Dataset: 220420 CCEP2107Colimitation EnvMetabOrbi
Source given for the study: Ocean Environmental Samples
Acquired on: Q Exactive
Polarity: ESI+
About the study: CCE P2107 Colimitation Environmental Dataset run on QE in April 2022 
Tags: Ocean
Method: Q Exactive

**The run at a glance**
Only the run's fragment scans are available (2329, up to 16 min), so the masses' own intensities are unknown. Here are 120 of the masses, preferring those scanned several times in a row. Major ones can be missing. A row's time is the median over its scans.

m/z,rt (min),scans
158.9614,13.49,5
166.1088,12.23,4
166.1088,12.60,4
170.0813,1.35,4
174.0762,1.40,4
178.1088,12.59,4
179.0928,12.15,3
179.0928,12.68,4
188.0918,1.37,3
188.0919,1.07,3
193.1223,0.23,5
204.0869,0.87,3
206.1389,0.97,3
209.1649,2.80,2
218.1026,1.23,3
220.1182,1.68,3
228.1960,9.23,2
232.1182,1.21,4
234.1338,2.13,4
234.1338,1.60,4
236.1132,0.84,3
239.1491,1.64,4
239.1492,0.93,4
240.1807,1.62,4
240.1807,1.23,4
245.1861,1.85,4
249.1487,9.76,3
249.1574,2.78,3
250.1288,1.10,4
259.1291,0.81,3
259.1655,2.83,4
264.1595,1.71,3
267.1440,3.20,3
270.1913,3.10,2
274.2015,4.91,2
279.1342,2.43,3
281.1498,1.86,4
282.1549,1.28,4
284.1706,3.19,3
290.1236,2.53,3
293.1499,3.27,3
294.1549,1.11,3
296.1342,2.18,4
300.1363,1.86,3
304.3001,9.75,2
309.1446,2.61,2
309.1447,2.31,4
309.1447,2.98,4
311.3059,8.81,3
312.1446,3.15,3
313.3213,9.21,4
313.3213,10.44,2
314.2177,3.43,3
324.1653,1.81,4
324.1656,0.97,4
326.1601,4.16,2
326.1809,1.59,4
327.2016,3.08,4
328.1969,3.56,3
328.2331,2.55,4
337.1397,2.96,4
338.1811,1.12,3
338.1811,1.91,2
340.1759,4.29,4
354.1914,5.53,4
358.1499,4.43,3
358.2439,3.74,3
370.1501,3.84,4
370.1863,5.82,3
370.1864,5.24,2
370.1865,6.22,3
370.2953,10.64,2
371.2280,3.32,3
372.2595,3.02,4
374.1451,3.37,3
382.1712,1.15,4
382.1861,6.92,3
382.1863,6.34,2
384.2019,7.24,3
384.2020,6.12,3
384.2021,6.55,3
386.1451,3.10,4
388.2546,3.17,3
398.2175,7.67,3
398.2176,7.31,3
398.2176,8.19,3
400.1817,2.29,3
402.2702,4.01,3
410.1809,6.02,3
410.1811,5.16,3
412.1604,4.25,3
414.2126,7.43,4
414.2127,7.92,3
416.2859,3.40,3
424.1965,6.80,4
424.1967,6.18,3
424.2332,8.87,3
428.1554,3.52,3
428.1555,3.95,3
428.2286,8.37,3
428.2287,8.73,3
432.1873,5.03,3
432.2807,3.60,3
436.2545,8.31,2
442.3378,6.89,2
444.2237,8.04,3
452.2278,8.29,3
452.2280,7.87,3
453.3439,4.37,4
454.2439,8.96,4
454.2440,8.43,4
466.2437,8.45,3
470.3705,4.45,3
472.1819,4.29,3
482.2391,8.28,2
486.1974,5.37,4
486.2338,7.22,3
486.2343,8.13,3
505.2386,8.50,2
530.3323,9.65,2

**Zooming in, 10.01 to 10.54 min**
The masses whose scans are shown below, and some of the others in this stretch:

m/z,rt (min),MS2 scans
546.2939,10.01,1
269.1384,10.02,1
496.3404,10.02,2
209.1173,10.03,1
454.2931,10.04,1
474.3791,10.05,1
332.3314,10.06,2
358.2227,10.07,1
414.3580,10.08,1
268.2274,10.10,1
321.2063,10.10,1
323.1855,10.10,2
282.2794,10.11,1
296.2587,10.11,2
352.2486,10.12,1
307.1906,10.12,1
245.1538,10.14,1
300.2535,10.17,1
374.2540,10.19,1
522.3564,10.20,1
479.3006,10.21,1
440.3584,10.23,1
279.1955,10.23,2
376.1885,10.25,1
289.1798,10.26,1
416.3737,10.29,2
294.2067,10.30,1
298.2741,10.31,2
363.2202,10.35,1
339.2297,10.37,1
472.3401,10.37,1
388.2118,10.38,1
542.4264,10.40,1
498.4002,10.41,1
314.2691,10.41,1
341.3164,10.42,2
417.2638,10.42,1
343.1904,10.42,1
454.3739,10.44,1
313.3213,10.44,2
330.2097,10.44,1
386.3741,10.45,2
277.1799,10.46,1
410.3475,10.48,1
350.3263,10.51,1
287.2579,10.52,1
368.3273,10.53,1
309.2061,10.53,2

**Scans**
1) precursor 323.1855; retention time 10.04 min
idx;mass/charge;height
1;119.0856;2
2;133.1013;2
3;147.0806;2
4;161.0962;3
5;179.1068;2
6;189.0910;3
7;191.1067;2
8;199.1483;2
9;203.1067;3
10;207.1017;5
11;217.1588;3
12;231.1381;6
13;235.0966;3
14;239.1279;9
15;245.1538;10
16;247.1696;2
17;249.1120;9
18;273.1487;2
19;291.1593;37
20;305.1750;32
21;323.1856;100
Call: Ion C18H27O5+, likely [M+H]+ of C18H26O5; structure open. Estimated probability 0.97.
Peak formulas, by exact mass:
119.0856 = C9H11+
133.1013 = C10H13+
147.0806 = C10H11O+
161.0962 = C11H13O+
179.1068 = C11H15O2+
189.0910 = C12H13O2+
191.1067 = C12H15O2+
199.1483 = C15H19+
203.1067 = C13H15O2+
207.1017 = C12H15O3+
217.1588 = C15H21O+
231.1381 = C15H19O2+
235.0966 = C13H15O4+
239.1279 = C13H19O4+
245.1538 = C16H21O2+
247.1696 = C16H23O2+
249.1120 = C14H17O4+
273.1487 = C17H21O3+
291.1593 = C17H23O4+
305.1750 = C18H25O4+
323.1856 = C18H27O5+ precursor

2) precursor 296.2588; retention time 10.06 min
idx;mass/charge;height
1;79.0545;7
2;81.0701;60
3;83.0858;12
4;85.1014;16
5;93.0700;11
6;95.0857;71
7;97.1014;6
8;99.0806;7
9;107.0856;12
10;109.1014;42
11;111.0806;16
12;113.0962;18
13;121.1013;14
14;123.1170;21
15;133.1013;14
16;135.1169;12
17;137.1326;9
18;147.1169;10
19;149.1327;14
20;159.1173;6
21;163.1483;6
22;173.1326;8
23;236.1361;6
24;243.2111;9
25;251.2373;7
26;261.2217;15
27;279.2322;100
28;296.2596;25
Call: The ion is C18H34NO2+. Estimated probability 1.00.
Peak formulas, by exact mass:
79.0545 = C6H7+
81.0701 = C6H9+
83.0858 = C6H11+
85.1014 = C6H13+
93.0700 = C7H9+
95.0857 = C7H11+
97.1014 = C7H13+
99.0806 = C6H11O+
107.0856 = C8H11+
109.1014 = C8H13+
111.0806 = C7H11O+
113.0962 = C7H13O+
121.1013 = C9H13+
123.1170 = C9H15+
133.1013 = C10H13+
135.1169 = C10H15+
137.1326 = C10H17+
147.1169 = C11H15+
149.1327 = C11H17+
159.1173 = C12H15+
163.1483 = C12H19+
243.2111 = C18H27+
251.2373 = C17H31O+
261.2217 = C18H29O+
279.2322 = C18H31O2+
296.2596 = C18H34NO2+ precursor

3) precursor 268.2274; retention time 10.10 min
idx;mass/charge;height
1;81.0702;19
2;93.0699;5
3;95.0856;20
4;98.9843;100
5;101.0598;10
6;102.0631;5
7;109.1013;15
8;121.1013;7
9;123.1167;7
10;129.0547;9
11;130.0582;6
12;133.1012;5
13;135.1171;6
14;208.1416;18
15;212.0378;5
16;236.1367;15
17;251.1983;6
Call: Ion formula probably C16H30NO2+. May be an in-source fragment. Much of the strong signal is not assigned to this ion.

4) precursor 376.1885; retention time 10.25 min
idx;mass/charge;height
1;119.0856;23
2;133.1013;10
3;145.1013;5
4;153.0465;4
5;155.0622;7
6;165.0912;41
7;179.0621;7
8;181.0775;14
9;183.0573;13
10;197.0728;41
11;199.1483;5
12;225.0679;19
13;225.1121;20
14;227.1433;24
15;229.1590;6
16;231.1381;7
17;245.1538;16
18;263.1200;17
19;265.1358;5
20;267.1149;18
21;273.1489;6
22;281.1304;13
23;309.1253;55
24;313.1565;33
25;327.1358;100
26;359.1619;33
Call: Neutral losses: NH3 to 359.1619. Formula candidates: C17H31NO6P+, score 0.79. If right, neutral C17H27O6P, [M+NH4]+. If C17H31NO6P+: peaks explained: 359.1619 C17H28O6P+, 327.1358 C16H24O5P+, 313.1565 C16H26O4P+, 309.1253 C16H22O4P+, 281.1304 C15H22O3P+, 273.1489 C17H21O3+, 267.1149 C14H20O3P+, 245.1538 C16H21O2+, 231.1381 C15H19O2+, 229.1590 C16H21O+, 227.1433 C16H19O+, 199.1483 C15H19+, 165.0912 C10H13O2+, 145.1013 C11H13+, 133.1013 C10H13+, 119.0856 C9H11+. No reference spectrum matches.

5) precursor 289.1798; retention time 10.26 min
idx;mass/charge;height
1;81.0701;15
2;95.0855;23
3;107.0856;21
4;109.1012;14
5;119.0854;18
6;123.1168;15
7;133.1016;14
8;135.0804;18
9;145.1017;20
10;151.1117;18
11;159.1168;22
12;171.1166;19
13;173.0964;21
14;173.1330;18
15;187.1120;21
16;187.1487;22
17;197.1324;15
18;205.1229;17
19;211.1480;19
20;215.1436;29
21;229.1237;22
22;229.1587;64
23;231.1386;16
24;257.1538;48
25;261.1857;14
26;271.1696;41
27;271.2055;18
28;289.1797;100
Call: The ion is C18H25O3+. Estimated probability 0.99.
Peak formulas, by exact mass:
81.0701 = C6H9+
95.0855 = C7H11+
107.0856 = C8H11+
109.1012 = C8H13+
119.0854 = C9H11+
123.1168 = C9H15+
133.1016 = C10H13+
135.0804 = C9H11O+
145.1017 = C11H13+
151.1117 = C10H15O+
159.1168 = C12H15+
171.1166 = C13H15+
173.0964 = C12H13O+
173.1330 = C13H17+
187.1120 = C13H15O+
187.1487 = C14H19+
197.1324 = C15H17+
205.1229 = C13H17O2+
211.1480 = C16H19+
215.1436 = C15H19O+
229.1587 = C16H21O+
231.1386 = C15H19O2+
257.1538 = C17H21O2+
261.1857 = C17H25O2+
271.1696 = C18H23O2+
289.1797 = C18H25O3+ precursor

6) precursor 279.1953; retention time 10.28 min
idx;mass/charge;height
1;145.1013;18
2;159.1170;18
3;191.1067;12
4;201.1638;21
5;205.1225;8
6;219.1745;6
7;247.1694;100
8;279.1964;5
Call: The ion is C17H27O3+. Estimated probability 1.00.
Peak formulas, by exact mass:
145.1013 = C11H13+
159.1170 = C12H15+
191.1067 = C12H15O2+
201.1638 = C15H21+
205.1225 = C13H17O2+
219.1745 = C15H23O+
247.1694 = C16H23O2+
279.1964 = C17H27O3+ precursor

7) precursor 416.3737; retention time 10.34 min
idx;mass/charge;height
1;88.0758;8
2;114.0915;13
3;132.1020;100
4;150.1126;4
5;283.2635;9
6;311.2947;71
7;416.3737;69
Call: The ion is C24H50NO4+. Estimated probability 1.00. Likely class: Fatty Acyls.
Peak formulas, by exact mass:
88.0758 = C4H10NO+
114.0915 = C6H12NO+
132.1020 = C6H14NO2+
150.1126 = C6H16NO3+
283.2635 = C18H35O2+
311.2947 = C20H39O2+
416.3737 = C24H50NO4+ precursor

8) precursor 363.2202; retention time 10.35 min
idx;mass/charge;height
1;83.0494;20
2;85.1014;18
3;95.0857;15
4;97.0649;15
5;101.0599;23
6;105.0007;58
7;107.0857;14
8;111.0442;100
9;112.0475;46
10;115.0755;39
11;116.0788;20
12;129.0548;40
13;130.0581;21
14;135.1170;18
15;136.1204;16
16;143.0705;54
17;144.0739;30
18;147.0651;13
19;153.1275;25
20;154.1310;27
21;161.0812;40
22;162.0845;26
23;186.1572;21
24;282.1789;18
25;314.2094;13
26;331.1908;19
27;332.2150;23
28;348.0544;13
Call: Ion C18H35O5S+, likely [M+H]+ of C18H34O5S; structure open. A better scan would help confirm this. Estimated probability 0.79.
Peak formulas, by exact mass:
83.0494 = C5H7O+
85.1014 = C6H13+
95.0857 = C7H11+
97.0649 = C6H9O+
101.0599 = C5H9O2+
105.0007 = C3H5O2S+
107.0857 = C8H11+
111.0442 = C6H7O2+
115.0755 = C6H11O2+
129.0548 = C6H9O3+
135.1170 = C10H15+
143.0705 = C7H11O3+
147.0651 = C6H11O4+
153.1275 = C10H17O+
161.0812 = C7H13O4+

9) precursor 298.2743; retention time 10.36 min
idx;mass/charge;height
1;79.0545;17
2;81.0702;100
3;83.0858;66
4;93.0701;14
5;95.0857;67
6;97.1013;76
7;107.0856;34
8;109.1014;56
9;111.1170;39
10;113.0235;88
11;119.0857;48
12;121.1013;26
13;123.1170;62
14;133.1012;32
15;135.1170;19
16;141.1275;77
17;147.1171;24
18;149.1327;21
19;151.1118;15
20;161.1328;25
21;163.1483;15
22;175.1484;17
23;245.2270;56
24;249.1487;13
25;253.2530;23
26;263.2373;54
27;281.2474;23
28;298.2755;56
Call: The ion is C18H36NO2+. Estimated probability 1.00.
Peak formulas, by exact mass:
79.0545 = C6H7+
81.0702 = C6H9+
83.0858 = C6H11+
93.0701 = C7H9+
95.0857 = C7H11+
97.1013 = C7H13+
107.0856 = C8H11+
109.1014 = C8H13+
111.1170 = C8H15+
119.0857 = C9H11+
121.1013 = C9H13+
123.1170 = C9H15+
133.1012 = C10H13+
135.1170 = C10H15+
141.1275 = C9H17O+
147.1171 = C11H15+
149.1327 = C11H17+
151.1118 = C10H15O+
161.1328 = C12H17+
163.1483 = C12H19+
245.2270 = C18H29+
253.2530 = C17H33O+
263.2373 = C18H31O+
281.2474 = C18H33O2+
298.2755 = C18H36NO2+ precursor

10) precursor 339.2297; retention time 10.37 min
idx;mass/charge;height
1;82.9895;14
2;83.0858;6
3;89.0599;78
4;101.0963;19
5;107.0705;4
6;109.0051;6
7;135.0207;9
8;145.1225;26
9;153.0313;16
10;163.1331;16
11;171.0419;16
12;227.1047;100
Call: Ion formula probably C16H36O5P+. Estimated probability 0.88. Likely class: Organooxygen compounds.
Peak formulas, by exact mass:
82.9895 = H4O3P+
83.0858 = C6H11+
89.0599 = C4H9O2+
101.0963 = C6H13O+
109.0051 = C2H6O3P+
135.0207 = C4H8O3P+
145.1225 = C8H17O2+
153.0313 = C4H10O4P+
171.0419 = C4H12O5P+
227.1047 = C8H20O5P+

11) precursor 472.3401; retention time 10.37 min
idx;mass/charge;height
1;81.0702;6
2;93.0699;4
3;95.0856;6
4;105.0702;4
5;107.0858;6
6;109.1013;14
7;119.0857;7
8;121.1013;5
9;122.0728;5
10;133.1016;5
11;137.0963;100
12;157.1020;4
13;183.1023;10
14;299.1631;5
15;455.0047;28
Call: Ion formula probably C27H47NNaO4+. Another ion of the same compound would help confirm this. Estimated probability 0.71.
Peak formulas, by exact mass:
81.0702 = C6H9+
93.0699 = C7H9+
95.0856 = C7H11+
105.0702 = C8H9+
107.0858 = C8H11+
109.1013 = C8H13+
119.0857 = C9H11+
121.1013 = C9H13+
133.1016 = C10H13+
137.0963 = C9H13O+
157.1020 = C12H13+
183.1023 = C10H15O3+
299.1631 = C17H24NaO3+

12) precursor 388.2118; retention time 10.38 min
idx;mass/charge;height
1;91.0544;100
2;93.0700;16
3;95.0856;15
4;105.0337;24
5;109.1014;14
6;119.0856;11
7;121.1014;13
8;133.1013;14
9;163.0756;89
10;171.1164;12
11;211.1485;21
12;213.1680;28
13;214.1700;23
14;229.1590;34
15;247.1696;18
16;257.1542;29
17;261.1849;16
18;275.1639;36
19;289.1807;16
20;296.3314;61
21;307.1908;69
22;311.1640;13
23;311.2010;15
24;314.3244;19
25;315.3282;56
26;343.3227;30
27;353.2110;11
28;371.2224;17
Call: Ion formula probably C22H30NO5+. A better scan would help confirm this. Estimated probability 0.79.
Peak formulas, by exact mass:
91.0544 = C7H7+
93.0700 = C7H9+
95.0856 = C7H11+
105.0337 = C7H5O+
109.1014 = C8H13+
119.0856 = C9H11+
121.1014 = C9H13+
133.1013 = C10H13+
163.0756 = C10H11O2+
171.1164 = C13H15+
211.1485 = C16H19+
229.1590 = C16H21O+
247.1696 = C16H23O2+
257.1542 = C17H21O2+
261.1849 = C17H25O2+
275.1639 = C17H23O3+
289.1807 = C18H25O3+
307.1908 = C18H27O4+
311.1640 = C20H23O3+
311.2010 = C21H27O2+

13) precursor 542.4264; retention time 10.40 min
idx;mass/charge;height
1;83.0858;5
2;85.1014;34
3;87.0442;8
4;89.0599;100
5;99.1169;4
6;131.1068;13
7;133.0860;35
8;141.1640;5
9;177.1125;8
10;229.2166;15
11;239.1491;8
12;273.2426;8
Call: Tentatively CCCCCCCCCCCOCCOCCOCCOCCOCCOCCOCCOCCO or a related isomer (C27H56O9, [M+NH4]+). Estimated probability 0.50. Likely class: Organooxygen compounds.
Peak formulas, by exact mass:
83.0858 = C6H11+
85.1014 = C6H13+
87.0442 = C4H7O2+
89.0599 = C4H9O2+
99.1169 = C7H15+
131.1068 = C7H15O2+
133.0860 = C6H13O3+
141.1640 = C10H21+
177.1125 = C8H17O4+
229.2166 = C14H29O2+
239.1491 = C10H23O6+
273.2426 = C16H33O3+

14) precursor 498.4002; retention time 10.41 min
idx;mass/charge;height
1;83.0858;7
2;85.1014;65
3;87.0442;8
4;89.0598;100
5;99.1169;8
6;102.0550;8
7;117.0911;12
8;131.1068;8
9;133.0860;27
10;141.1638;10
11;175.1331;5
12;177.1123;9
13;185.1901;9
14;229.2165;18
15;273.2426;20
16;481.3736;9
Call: Tentatively CCCCCCCCCCCOCCOCCOCCOCCOCCOCCOCCO or a related isomer (C25H52O8, [M+NH4]+). Estimated probability 0.51. Likely class: Organooxygen compounds.
Peak formulas, by exact mass:
83.0858 = C6H11+
85.1014 = C6H13+
87.0442 = C4H7O2+
89.0598 = C4H9O2+
99.1169 = C7H15+
117.0911 = C6H13O2+
131.1068 = C7H15O2+
133.0860 = C6H13O3+
141.1638 = C10H21+
175.1331 = C9H19O3+
177.1123 = C8H17O4+
185.1901 = C12H25O+
229.2165 = C14H29O2+
273.2426 = C16H33O3+
481.3736 = C25H53O8+

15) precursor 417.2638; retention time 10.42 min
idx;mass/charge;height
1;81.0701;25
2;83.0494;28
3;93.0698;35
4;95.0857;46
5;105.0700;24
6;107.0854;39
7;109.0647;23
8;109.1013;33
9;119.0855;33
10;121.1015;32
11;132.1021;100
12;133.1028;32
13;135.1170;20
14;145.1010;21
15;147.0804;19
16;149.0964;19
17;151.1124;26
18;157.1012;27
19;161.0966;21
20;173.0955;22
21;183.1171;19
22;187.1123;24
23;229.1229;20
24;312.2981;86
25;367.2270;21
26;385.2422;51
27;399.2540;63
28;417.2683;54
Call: Neutral losses: H2O to 399.2540. Fragments with one fitting formula: 157.1012 C12H13+, 151.1124 C10H15O+, 149.0964 C10H13O+, 145.1010 C11H13+, 135.1170 C10H15+, 132.1021 C6H14NO2+, 121.1015 C9H13+, 119.0855 C9H11+, 109.1013 C8H13+, 109.0647 C7H9O+, 107.0854 C8H11+, 105.0700 C8H9+, 95.0857 C7H11+, 93.0698 C7H9+, 83.0494 C5H7O+, 81.0701 C6H9+. No formula scored well. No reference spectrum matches.

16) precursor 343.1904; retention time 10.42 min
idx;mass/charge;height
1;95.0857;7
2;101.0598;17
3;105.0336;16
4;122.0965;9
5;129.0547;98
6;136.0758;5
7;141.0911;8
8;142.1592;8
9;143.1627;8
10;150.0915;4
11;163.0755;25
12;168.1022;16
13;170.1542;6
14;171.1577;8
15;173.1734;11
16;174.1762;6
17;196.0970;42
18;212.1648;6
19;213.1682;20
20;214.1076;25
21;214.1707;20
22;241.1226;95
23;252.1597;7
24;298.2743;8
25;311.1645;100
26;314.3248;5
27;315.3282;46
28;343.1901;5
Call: Ion C21H27O4+, likely [M+H]+ of C21H26O4; structure open. Estimated probability 0.89.
Peak formulas, by exact mass:
95.0857 = C7H11+
101.0598 = C5H9O2+
105.0336 = C7H5O+
129.0547 = C6H9O3+
141.0911 = C8H13O2+
163.0755 = C10H11O2+
241.1226 = C16H17O2+
311.1645 = C20H23O3+
343.1901 = C21H27O4+ precursor

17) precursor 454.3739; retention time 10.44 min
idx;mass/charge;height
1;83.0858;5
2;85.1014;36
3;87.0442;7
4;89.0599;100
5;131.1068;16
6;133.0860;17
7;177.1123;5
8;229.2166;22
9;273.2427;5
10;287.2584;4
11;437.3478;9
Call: Tentatively CCCCCCCCCCCOCCOCCOCCOCCOCCOCCO or a related isomer (C23H48O7, [M+NH4]+). Estimated probability 0.51. Likely class: Organooxygen compounds.
Peak formulas, by exact mass:
83.0858 = C6H11+
85.1014 = C6H13+
87.0442 = C4H7O2+
89.0599 = C4H9O2+
131.1068 = C7H15O2+
133.0860 = C6H13O3+
177.1123 = C8H17O4+
229.2166 = C14H29O2+
437.3478 = C23H49O7+

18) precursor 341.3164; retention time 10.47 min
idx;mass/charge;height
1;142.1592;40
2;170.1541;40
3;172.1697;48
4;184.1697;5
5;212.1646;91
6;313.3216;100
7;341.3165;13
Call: The ion is C20H41N2O2+. Estimated probability 1.00.
Peak formulas, by exact mass:
142.1592 = C9H20N+
170.1541 = C10H20NO+
172.1697 = C10H22NO+
184.1697 = C11H22NO+
212.1646 = C12H22NO2+
313.3216 = C19H41N2O+
341.3165 = C20H41N2O2+ precursor

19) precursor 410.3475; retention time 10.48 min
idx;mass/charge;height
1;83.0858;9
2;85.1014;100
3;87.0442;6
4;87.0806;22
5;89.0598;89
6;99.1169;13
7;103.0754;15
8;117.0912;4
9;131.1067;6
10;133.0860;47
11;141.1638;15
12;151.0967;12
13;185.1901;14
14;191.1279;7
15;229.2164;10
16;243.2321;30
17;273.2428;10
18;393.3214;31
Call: Tentatively 2-[2-[2-[2-(2-undecoxyethoxy)ethoxy]ethoxy]ethoxy]ethanol, CCCCCCCCCCCOCCOCCOCCOCCOCCO or a related isomer (C21H44O6, [M+NH4]+). Estimated probability 0.50. Likely class: Organooxygen compounds.
Peak formulas, by exact mass:
83.0858 = C6H11+
85.1014 = C6H13+
87.0442 = C4H7O2+
87.0806 = C5H11O+
99.1169 = C7H15+
103.0754 = C5H11O2+
117.0912 = C6H13O2+
131.1067 = C7H15O2+
141.1638 = C10H21+
151.0967 = C6H15O4+
185.1901 = C12H25O+
191.1279 = C9H19O4+
393.3214 = C21H45O6+

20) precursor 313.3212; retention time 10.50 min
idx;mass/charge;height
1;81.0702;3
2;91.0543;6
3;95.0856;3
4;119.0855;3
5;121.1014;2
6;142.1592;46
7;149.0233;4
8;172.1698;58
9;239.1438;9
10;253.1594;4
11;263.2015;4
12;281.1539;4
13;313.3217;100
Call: Ion C19H41N2O+, likely [M+H]+ of C19H40N2O; structure open. Estimated probability 0.95. Likely class: Carboxylic acids and derivatives.
Peak formulas, by exact mass:
81.0702 = C6H9+
91.0543 = C7H7+
95.0856 = C7H11+
119.0855 = C9H11+
121.1014 = C9H13+
142.1592 = C9H20N+
172.1698 = C10H22NO+
313.3217 = C19H41N2O+ precursor

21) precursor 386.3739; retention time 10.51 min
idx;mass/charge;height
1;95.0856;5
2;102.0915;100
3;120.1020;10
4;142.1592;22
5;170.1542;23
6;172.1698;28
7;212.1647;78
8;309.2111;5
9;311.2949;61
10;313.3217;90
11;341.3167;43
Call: Ion formula probably C22H48N3O2+. A better scan would help confirm this. Estimated probability 0.80.
Peak formulas, by exact mass:
95.0856 = C7H11+
102.0915 = C5H12NO+
120.1020 = C5H14NO2+
142.1592 = C9H20N+
170.1542 = C10H20NO+
172.1698 = C10H22NO+
212.1647 = C12H22NO2+
311.2949 = C20H39O2+
313.3217 = C19H41N2O+
341.3167 = C20H41N2O2+

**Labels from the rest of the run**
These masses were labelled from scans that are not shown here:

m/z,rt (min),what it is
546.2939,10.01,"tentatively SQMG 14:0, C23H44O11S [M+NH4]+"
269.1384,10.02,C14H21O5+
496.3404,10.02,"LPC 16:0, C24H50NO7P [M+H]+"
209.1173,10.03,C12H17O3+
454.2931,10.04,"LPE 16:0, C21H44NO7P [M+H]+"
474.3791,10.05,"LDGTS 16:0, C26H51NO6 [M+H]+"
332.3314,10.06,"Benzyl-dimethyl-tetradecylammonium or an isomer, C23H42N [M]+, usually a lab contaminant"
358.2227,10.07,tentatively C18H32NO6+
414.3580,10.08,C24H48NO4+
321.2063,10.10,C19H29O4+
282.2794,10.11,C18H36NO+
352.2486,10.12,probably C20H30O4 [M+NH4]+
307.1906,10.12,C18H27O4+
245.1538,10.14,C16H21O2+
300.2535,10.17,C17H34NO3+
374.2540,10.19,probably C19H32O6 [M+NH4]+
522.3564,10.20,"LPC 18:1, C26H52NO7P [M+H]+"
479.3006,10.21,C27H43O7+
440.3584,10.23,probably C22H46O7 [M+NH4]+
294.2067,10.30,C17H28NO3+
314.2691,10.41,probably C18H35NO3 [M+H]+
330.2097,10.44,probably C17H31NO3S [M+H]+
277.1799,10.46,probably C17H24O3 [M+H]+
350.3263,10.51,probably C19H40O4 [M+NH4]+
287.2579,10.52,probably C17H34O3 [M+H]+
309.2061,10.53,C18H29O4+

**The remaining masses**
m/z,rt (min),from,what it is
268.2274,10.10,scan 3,tentatively C16H30NO2+ (the spectrum may be mixed)
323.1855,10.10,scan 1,probably C18H26O5 [M+H]+
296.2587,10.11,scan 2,C18H34NO2+
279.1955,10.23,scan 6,C17H27O3+
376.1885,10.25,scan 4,unassigned
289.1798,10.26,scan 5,C18H25O3+
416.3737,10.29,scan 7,C24H50NO4+
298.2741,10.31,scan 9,C18H36NO2+
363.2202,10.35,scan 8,probably C18H34O5S [M+H]+
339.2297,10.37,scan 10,tentatively C16H36O5P+
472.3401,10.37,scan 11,tentatively C27H47NNaO4+
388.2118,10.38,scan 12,tentatively C22H30NO5+
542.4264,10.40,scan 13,"tentatively CCCCCCCCCCCOCCOCCOCCOCCOCCOCCOCCOCCO or an isomer, C27H56O9 [M+NH4]+, usually a lab contaminant"
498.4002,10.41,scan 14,"tentatively CCCCCCCCCCCOCCOCCOCCOCCOCCOCCOCCO or an isomer, C25H52O8 [M+NH4]+, usually a lab contaminant"
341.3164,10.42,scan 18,C20H41N2O2+
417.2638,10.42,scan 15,unassigned
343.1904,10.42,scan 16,probably C21H26O4 [M+H]+
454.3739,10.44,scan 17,"tentatively CCCCCCCCCCCOCCOCCOCCOCCOCCOCCO or an isomer, C23H48O7 [M+NH4]+, usually a lab contaminant"
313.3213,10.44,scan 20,probably C19H40N2O [M+H]+
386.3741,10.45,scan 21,tentatively C22H48N3O2+
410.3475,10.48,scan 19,"tentatively 2-[2-[2-[2-(2-undecoxyethoxy)ethoxy]ethoxy]ethoxy]ethanol or an isomer, C21H44O6 [M+NH4]+, usually a lab contaminant"
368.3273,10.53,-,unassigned